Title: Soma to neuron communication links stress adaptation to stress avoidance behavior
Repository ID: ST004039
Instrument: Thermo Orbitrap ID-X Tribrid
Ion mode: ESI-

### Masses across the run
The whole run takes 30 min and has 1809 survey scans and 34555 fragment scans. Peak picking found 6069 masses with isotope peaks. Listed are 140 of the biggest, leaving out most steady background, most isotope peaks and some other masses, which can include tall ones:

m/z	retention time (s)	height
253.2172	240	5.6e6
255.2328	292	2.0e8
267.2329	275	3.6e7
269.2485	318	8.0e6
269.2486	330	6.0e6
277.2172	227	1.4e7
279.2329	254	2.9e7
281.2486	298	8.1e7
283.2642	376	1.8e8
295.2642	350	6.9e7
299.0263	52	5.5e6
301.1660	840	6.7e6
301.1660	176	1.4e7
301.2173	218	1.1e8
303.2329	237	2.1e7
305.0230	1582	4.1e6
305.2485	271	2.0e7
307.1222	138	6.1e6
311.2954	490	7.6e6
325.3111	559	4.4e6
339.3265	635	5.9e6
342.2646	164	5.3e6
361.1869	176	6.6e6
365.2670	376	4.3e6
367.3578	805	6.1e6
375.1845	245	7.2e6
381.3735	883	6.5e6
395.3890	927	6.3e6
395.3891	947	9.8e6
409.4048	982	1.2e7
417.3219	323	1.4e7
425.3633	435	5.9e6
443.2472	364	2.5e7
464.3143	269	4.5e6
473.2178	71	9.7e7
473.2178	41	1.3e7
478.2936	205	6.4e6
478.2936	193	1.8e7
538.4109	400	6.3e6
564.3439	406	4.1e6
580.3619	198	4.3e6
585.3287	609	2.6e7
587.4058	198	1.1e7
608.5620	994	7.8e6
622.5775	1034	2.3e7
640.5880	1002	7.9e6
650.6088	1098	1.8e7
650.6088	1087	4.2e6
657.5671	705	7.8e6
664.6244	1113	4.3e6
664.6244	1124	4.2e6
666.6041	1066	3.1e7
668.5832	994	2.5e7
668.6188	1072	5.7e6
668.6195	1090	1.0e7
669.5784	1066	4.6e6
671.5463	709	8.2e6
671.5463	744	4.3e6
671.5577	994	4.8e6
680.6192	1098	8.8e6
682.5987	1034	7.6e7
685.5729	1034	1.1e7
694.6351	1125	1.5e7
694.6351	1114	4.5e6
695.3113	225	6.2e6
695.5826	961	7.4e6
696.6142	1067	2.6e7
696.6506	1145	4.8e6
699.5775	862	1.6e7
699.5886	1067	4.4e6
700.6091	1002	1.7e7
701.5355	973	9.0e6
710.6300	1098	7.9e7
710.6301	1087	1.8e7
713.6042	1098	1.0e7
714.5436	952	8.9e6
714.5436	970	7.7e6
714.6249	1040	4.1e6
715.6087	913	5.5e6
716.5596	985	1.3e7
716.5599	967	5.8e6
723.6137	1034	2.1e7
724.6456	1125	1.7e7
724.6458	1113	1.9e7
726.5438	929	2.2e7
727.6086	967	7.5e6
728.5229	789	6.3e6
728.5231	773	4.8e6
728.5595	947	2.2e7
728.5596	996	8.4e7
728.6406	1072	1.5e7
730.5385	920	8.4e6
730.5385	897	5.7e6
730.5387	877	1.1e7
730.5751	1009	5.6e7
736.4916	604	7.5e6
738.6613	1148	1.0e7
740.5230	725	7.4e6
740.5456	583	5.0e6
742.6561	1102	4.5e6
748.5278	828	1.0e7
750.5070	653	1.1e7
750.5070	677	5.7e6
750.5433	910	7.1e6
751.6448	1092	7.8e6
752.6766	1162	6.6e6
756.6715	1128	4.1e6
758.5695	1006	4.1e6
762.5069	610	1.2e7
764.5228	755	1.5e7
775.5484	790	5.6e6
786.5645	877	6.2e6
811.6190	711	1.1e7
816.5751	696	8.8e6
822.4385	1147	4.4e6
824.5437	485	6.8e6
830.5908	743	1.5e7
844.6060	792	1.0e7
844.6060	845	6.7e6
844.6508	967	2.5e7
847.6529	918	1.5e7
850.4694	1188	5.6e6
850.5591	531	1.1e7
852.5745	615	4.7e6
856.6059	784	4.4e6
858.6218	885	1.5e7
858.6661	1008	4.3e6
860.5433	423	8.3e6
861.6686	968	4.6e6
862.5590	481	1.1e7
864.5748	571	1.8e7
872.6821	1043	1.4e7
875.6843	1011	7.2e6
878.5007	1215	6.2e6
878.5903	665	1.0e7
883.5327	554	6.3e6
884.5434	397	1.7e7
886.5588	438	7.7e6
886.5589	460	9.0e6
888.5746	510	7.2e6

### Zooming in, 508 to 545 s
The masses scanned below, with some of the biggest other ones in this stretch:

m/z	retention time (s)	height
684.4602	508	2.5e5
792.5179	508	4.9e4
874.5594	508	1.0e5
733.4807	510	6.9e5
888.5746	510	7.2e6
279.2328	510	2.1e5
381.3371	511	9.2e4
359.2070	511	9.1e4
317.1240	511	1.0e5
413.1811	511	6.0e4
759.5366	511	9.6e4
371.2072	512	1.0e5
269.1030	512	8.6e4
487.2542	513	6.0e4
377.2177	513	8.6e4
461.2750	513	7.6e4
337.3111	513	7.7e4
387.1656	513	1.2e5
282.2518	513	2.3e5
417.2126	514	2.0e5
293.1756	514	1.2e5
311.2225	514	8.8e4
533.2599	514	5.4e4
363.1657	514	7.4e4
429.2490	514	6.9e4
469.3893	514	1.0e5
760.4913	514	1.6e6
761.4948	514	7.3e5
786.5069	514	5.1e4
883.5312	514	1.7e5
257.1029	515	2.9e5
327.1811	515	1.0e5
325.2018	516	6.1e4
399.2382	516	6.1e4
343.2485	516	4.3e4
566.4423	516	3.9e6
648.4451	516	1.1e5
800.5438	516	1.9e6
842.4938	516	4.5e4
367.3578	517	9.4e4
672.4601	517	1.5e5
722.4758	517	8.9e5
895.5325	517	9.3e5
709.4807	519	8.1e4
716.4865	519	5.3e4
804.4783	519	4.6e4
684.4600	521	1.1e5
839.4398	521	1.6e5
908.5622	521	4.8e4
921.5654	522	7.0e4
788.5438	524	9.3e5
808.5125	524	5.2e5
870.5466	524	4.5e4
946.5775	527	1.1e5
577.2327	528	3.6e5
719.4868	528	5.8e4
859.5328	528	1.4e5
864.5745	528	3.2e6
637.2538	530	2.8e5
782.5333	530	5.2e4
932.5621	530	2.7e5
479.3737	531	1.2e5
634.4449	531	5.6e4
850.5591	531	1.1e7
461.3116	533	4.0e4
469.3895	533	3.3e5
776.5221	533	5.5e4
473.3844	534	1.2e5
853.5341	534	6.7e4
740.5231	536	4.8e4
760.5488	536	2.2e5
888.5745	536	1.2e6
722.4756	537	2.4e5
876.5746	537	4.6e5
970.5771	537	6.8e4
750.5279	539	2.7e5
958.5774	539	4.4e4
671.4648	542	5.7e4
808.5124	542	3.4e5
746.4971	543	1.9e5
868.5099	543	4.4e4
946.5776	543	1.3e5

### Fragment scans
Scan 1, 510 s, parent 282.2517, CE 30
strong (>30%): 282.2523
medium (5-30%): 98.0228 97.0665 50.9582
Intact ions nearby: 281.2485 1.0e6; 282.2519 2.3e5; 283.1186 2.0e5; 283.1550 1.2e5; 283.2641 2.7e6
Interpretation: Best ion formula, uncertain: C18H33O2-. What was isolated is the M+1 isotope of that ion.

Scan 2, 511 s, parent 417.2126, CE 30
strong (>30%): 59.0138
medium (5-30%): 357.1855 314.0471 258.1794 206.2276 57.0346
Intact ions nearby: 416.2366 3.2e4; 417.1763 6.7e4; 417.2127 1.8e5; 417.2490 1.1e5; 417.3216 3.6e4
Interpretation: Best ion formula, uncertain: C20H33O9-. Confidence 0.61. The spectrum may be mixed.
Peak formulas, by exact mass: 57.0346 C3H5O-; 59.0138 C2H3O2-

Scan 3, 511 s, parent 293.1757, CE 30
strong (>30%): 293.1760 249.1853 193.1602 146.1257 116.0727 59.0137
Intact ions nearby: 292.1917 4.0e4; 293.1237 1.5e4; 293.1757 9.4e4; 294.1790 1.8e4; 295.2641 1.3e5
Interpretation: Likely formula C17H26O4 ([M-H]-, ion C17H25O4-). Confidence 0.80.
Peak formulas, by exact mass: 59.0137 C2H3O2-; 193.1602 C13H21O-; 249.1853 C16H25O2- (loss of CO2); 293.1760 C17H25O4- (precursor)

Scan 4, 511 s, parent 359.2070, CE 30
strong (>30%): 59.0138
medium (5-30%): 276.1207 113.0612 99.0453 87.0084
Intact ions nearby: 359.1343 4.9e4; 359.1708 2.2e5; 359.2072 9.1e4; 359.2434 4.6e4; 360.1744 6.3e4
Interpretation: Best ion formula, uncertain: C18H31O7-. Confidence 0.72. The spectrum may be mixed.
Peak formulas, by exact mass: 59.0138 C2H3O2-; 87.0084 C3H3O3-; 99.0453 C5H7O2-; 113.0612 C6H9O2-

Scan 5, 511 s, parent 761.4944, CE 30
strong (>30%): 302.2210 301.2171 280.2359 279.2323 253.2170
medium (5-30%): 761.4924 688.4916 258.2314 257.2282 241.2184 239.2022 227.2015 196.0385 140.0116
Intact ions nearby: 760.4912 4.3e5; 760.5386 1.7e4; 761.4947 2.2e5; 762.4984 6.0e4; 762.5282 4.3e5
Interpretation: Lipid PE 38:7 (C43H72NO8P, [M-H]-); chains and positions are not fixed. What was isolated is the M+1 isotope of that ion. Confidence 0.92.

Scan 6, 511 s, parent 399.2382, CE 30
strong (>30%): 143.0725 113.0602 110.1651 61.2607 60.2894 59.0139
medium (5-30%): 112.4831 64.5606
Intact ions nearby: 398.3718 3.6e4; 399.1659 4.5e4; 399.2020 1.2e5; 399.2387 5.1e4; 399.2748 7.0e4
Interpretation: The ion is C21H35O7-. The spectrum may be mixed.

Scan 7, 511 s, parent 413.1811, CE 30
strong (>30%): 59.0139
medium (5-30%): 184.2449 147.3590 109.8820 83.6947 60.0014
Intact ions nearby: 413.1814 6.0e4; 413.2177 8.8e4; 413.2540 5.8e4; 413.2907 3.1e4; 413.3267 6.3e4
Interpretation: Best ion formula, uncertain: C20H29O9-. Confidence 0.71. The spectrum may be mixed.
Peak formulas, by exact mass: 59.0139 C2H3O2-

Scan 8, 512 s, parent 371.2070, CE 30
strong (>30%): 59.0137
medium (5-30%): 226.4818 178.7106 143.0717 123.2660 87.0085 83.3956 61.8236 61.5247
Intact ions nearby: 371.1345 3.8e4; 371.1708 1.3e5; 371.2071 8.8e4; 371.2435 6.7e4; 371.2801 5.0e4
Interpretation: The ion is C19H31O7-. Confidence 0.96. The spectrum may be mixed.
Peak formulas, by exact mass: 59.0137 C2H3O2-; 87.0085 C3H3O3-; 143.0717 C7H11O3-

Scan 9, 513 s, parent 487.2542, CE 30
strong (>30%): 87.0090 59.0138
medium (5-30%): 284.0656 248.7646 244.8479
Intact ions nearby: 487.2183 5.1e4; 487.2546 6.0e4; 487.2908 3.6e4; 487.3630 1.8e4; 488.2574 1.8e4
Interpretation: Best ion formula, uncertain: C24H39O10-. Confidence 0.64. The spectrum may be mixed.
Peak formulas, by exact mass: 59.0138 C2H3O2-; 87.0090 C3H3O3-

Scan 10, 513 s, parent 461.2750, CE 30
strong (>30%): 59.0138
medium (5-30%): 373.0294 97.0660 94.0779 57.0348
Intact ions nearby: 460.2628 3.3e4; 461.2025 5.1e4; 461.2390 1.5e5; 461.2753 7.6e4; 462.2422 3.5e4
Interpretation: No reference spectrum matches. Candidate ion formulas, none certain: C23H41O9-, score 0.89. If C23H41O9-: assigned product ions: 97.0660 C6H9O-, 59.0138 C2H3O2-, 57.0348 C3H5O-. The spectrum may be mixed.

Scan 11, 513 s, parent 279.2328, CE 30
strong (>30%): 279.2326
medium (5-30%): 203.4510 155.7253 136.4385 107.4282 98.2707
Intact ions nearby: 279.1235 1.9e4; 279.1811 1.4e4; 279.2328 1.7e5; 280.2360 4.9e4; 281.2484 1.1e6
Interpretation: Best ion formula, uncertain: C18H31O2-. Another ion of the same compound would help confirm this.

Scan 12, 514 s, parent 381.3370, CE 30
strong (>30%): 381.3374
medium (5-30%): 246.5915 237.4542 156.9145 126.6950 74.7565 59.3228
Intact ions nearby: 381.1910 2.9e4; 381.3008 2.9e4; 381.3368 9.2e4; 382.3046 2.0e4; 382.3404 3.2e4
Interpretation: Best ion formula, uncertain: C24H45O3-. This scan alone may not settle the call. The spectrum may be mixed.

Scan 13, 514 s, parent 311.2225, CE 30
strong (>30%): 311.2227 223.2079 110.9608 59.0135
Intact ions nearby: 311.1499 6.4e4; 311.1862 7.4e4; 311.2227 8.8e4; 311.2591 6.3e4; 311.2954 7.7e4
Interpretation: Best ion formula, uncertain: C18H31O4-. This scan alone may not settle the call. The spectrum may be mixed.

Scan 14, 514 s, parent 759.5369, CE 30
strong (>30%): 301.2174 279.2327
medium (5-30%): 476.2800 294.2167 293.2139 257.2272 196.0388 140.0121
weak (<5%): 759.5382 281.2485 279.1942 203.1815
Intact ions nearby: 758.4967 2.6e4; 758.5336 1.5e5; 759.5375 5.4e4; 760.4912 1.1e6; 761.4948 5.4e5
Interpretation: Tentatively the lipid PE O-36:3;O2 (C41H78NO9P, [M-H]-). What was isolated is the M+1 isotope of that ion. Confidence 0.53.

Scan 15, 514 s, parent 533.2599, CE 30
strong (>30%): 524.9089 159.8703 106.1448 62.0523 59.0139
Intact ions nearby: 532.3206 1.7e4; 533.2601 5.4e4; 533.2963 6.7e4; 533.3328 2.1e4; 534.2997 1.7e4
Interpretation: Best ion formula, uncertain: C25H41O12-. Another ion of the same compound would help confirm this. Much of the strong signal is not assigned to this ion. The spectrum may be mixed.

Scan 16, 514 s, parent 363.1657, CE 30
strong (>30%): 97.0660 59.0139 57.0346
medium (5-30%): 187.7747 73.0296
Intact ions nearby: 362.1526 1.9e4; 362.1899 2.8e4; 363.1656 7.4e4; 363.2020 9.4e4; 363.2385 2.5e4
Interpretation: Best ion formula, uncertain: C16H27O9-. Confidence 0.55. The spectrum may be mixed.
Peak formulas, by exact mass: 57.0346 C3H5O-; 59.0139 C2H3O2-; 73.0296 C3H5O2-; 97.0660 C6H9O-

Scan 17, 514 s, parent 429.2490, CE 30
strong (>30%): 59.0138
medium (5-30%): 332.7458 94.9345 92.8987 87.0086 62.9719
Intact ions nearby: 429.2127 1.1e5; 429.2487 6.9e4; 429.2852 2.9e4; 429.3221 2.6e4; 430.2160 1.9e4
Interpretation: Best ion formula, uncertain: C22H37O8-. Confidence 0.65. The spectrum may be mixed.
Peak formulas, by exact mass: 59.0138 C2H3O2-; 87.0086 C3H3O3-

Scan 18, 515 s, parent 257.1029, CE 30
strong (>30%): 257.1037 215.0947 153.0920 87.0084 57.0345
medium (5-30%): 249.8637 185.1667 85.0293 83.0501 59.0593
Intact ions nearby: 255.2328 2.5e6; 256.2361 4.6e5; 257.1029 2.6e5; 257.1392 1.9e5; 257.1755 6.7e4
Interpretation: Tentatively CC(=O)C1(C)CC2(O)OC(C)(C(C)=O)OC2(C)O1 (C12H18O6, [M-H]-). Confidence 0.63. The spectrum may be mixed.
Peak formulas, by exact mass: 57.0345 C3H5O-; 83.0501 C5H7O-; 85.0293 C4H5O2-; 87.0084 C3H3O3-; 153.0920 C9H13O2-; 257.1037 C12H17O6- (precursor)
Possible structures for C12H18O6 [M-H]- (probability): 63% CC(=O)C1(C)CC2(O)OC(C)(C(C)=O)OC2(C)O1; 37% something else

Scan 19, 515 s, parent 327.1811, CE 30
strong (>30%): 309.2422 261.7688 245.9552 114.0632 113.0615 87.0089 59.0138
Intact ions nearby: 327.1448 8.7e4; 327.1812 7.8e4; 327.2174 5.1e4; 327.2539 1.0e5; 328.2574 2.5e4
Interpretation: Best ion formula, uncertain: C17H27O6-. Confidence 0.74. The spectrum may be mixed.
Peak formulas, by exact mass: 59.0138 C2H3O2-; 87.0089 C3H3O3-; 113.0615 C6H9O2-

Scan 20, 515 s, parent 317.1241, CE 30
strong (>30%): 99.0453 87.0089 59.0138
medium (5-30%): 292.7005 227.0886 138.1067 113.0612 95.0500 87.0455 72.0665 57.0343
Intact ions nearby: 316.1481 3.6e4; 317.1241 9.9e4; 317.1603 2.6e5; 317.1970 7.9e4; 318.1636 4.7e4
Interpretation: Best ion formula, uncertain: C14H21O8-. Confidence 0.57. The spectrum may be mixed.
Peak formulas, by exact mass: 57.0343 C3H5O-; 59.0138 C2H3O2-; 87.0089 C3H3O3-; 87.0455 C4H7O2-; 95.0500 C6H7O-; 99.0453 C5H7O2-; 113.0612 C6H9O2-

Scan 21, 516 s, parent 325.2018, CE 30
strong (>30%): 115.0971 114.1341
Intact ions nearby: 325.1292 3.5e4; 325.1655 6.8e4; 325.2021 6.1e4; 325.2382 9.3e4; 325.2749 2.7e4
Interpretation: Best ion formula, uncertain: C18H29O5-. Another ion of the same compound would help confirm this. The spectrum may be mixed.

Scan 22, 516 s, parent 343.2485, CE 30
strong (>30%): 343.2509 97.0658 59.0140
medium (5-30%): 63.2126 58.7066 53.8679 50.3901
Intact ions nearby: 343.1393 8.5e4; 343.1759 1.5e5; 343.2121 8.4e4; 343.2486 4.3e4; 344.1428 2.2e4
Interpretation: The ion is C19H35O5-. Another ion of the same compound would help confirm this. Confidence 0.97. The spectrum may be mixed.
Peak formulas, by exact mass: 59.0140 C2H3O2-; 97.0658 C6H9O-; 343.2509 C19H35O5- (precursor)

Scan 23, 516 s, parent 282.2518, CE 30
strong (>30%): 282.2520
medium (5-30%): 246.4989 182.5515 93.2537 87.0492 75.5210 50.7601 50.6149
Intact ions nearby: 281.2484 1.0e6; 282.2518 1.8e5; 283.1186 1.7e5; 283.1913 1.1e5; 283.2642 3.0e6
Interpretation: Best ion formula, uncertain: C18H33O2-. What was isolated is the M+1 isotope of that ion.

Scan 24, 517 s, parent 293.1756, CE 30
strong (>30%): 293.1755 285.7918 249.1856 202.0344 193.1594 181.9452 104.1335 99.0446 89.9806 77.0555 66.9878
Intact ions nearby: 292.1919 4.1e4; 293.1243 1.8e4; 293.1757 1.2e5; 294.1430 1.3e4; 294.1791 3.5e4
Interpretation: Best ion formula, uncertain: C17H25O4-. Much of the strong signal is not assigned to this ion.

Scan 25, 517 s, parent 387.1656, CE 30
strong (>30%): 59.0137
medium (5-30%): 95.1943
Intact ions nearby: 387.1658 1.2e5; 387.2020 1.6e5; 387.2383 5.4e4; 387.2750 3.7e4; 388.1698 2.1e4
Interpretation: The ion is C18H27O9-. This scan alone may not settle the call. Confidence 0.97. The spectrum may be mixed.
Peak formulas, by exact mass: 59.0137 C2H3O2-

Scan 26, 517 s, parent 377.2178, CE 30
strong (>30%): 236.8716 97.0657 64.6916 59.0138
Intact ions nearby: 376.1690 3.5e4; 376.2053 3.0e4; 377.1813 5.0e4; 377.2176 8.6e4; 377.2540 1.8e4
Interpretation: The ion is C18H33O8-. Confidence 0.90.
Peak formulas, by exact mass: 59.0138 C2H3O2-; 97.0657 C6H9O-

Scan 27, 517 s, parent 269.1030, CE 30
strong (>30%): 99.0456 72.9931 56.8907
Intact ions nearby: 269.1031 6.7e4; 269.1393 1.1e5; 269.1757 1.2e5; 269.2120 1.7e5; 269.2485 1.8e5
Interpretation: Best ion formula, uncertain: C13H17O6-. Confidence 0.64. The spectrum may be mixed.
Peak formulas, by exact mass: 72.9931 C2HO3-; 99.0456 C5H7O2-

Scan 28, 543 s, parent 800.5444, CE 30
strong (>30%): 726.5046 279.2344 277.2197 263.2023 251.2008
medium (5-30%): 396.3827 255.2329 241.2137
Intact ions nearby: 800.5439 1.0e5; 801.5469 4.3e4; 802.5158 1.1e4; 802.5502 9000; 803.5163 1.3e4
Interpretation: PC 16:0_17:3, C41H76NO8P, [M+CH3COO]-; phosphatidylcholine by its class-specific fragments.
Peak formulas, by exact mass: 251.2008 C16H27O2-; 255.2329 C16H31O2-; 263.2023 C17H27O2-

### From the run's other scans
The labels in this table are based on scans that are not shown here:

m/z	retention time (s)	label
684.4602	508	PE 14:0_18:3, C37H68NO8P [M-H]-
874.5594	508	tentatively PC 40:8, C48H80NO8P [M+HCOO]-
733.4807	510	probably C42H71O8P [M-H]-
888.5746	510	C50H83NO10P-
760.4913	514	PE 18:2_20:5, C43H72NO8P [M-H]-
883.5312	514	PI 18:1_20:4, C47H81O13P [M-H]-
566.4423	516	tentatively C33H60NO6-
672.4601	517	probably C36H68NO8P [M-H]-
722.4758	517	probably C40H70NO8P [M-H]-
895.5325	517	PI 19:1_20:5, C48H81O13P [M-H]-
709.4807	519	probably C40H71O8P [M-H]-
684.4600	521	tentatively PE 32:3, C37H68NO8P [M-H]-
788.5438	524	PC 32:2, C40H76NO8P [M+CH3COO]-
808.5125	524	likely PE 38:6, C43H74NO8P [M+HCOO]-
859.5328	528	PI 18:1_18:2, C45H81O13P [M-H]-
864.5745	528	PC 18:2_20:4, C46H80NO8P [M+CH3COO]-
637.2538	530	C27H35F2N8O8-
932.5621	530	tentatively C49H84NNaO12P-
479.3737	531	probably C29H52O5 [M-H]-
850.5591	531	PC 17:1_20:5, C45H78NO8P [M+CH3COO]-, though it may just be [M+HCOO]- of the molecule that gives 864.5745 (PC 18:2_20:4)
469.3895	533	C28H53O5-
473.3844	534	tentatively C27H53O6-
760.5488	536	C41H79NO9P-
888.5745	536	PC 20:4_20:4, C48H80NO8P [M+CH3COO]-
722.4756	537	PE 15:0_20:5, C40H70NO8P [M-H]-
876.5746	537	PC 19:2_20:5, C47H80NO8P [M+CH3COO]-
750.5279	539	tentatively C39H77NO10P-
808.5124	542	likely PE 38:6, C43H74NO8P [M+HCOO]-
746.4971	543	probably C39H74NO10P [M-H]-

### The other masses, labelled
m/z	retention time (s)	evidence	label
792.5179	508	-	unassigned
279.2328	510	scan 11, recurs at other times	tentatively C18H31O2- (perhaps background, or a peak's tail)
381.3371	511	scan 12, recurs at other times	tentatively C24H45O3- (the spectrum may be mixed) (perhaps background, or a peak's tail)
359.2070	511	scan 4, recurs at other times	tentatively C18H31O7- (the spectrum may be mixed) (perhaps background, or a peak's tail)
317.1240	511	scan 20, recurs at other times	tentatively C14H21O8- (the spectrum may be mixed) (perhaps background, or a peak's tail)
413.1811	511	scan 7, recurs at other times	tentatively C20H29O9- (the spectrum may be mixed) (perhaps background, or a peak's tail)
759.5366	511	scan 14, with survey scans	probably an isotope peak of 758.5331
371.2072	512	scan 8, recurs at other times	C19H31O7- (the spectrum may be mixed) (perhaps background, or a peak's tail)
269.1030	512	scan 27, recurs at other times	tentatively C13H17O6- (the spectrum may be mixed) (perhaps background, or a peak's tail)
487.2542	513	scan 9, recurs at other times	tentatively C24H39O10- (the spectrum may be mixed) (perhaps background, or a peak's tail)
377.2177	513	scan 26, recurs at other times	C18H33O8- (perhaps background, or a peak's tail)
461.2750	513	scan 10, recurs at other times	unassigned (perhaps background, or a peak's tail)
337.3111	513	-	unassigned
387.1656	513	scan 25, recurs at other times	probably C18H27O9- (the spectrum may be mixed) (perhaps background, or a peak's tail)
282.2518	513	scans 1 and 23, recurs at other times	perhaps an isotope peak of C18H33O2- (perhaps background, or a peak's tail)
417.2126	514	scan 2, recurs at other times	tentatively C20H33O9- (the spectrum may be mixed) (perhaps background, or a peak's tail)
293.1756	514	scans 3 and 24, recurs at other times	probably C17H26O4 [M-H]- (perhaps background, or a peak's tail)
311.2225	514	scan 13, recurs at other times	tentatively C18H31O4- (the spectrum may be mixed) (perhaps background, or a peak's tail)
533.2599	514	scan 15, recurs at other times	tentatively C25H41O12- (the spectrum may be mixed) (perhaps background, or a peak's tail)
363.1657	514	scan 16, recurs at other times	tentatively C16H27O9- (the spectrum may be mixed) (perhaps background, or a peak's tail)
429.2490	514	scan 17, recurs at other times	tentatively C22H37O8- (the spectrum may be mixed) (perhaps background, or a peak's tail)
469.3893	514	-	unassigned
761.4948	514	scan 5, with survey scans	probably an isotope peak of 760.4913
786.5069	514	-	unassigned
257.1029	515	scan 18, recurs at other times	tentatively CC(=O)C1(C)CC2(O)OC(C)(C(C)=O)OC2(C)O1, C12H18O6 [M-H]- (the spectrum may be mixed) (perhaps background, or a peak's tail)
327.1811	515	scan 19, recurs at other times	tentatively C17H27O6- (the spectrum may be mixed) (perhaps background, or a peak's tail)
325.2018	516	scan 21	tentatively C18H29O5- (the spectrum may be mixed)
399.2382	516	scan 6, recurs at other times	probably C21H35O7- (the spectrum may be mixed) (perhaps background, or a peak's tail)
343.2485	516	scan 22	probably C19H35O5- (the spectrum may be mixed)
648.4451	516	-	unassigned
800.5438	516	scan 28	PC 16:0_17:3, C41H76NO8P [M+CH3COO]-
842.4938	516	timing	probably [M-H+CH3COONa]- of the molecule that gives 760.4913 (PE 18:2_20:5)
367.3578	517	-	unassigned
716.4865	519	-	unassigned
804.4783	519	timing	probably [M-H+CH3COONa]- of the molecule that gives 722.4758 (C40H70NO8P)
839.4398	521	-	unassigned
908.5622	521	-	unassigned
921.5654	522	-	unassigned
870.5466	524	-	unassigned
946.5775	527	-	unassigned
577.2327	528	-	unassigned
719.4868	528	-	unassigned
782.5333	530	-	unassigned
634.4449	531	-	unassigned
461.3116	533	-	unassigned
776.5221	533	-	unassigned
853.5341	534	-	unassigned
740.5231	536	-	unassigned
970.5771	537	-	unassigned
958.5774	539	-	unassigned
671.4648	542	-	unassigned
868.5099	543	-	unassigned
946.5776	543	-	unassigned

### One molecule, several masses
- At 514 s, 2 masses probably come from one molecule, PE 18:2_20:5 (C43H72NO8P): 760.4913 [M-H]- and 842.4938 [M-H+CH3COONa]-.
- At 517 s, 2 masses probably come from one molecule, C40H70NO8P: 722.4758 [M-H]- and 804.4783 [M-H+CH3COONa]-.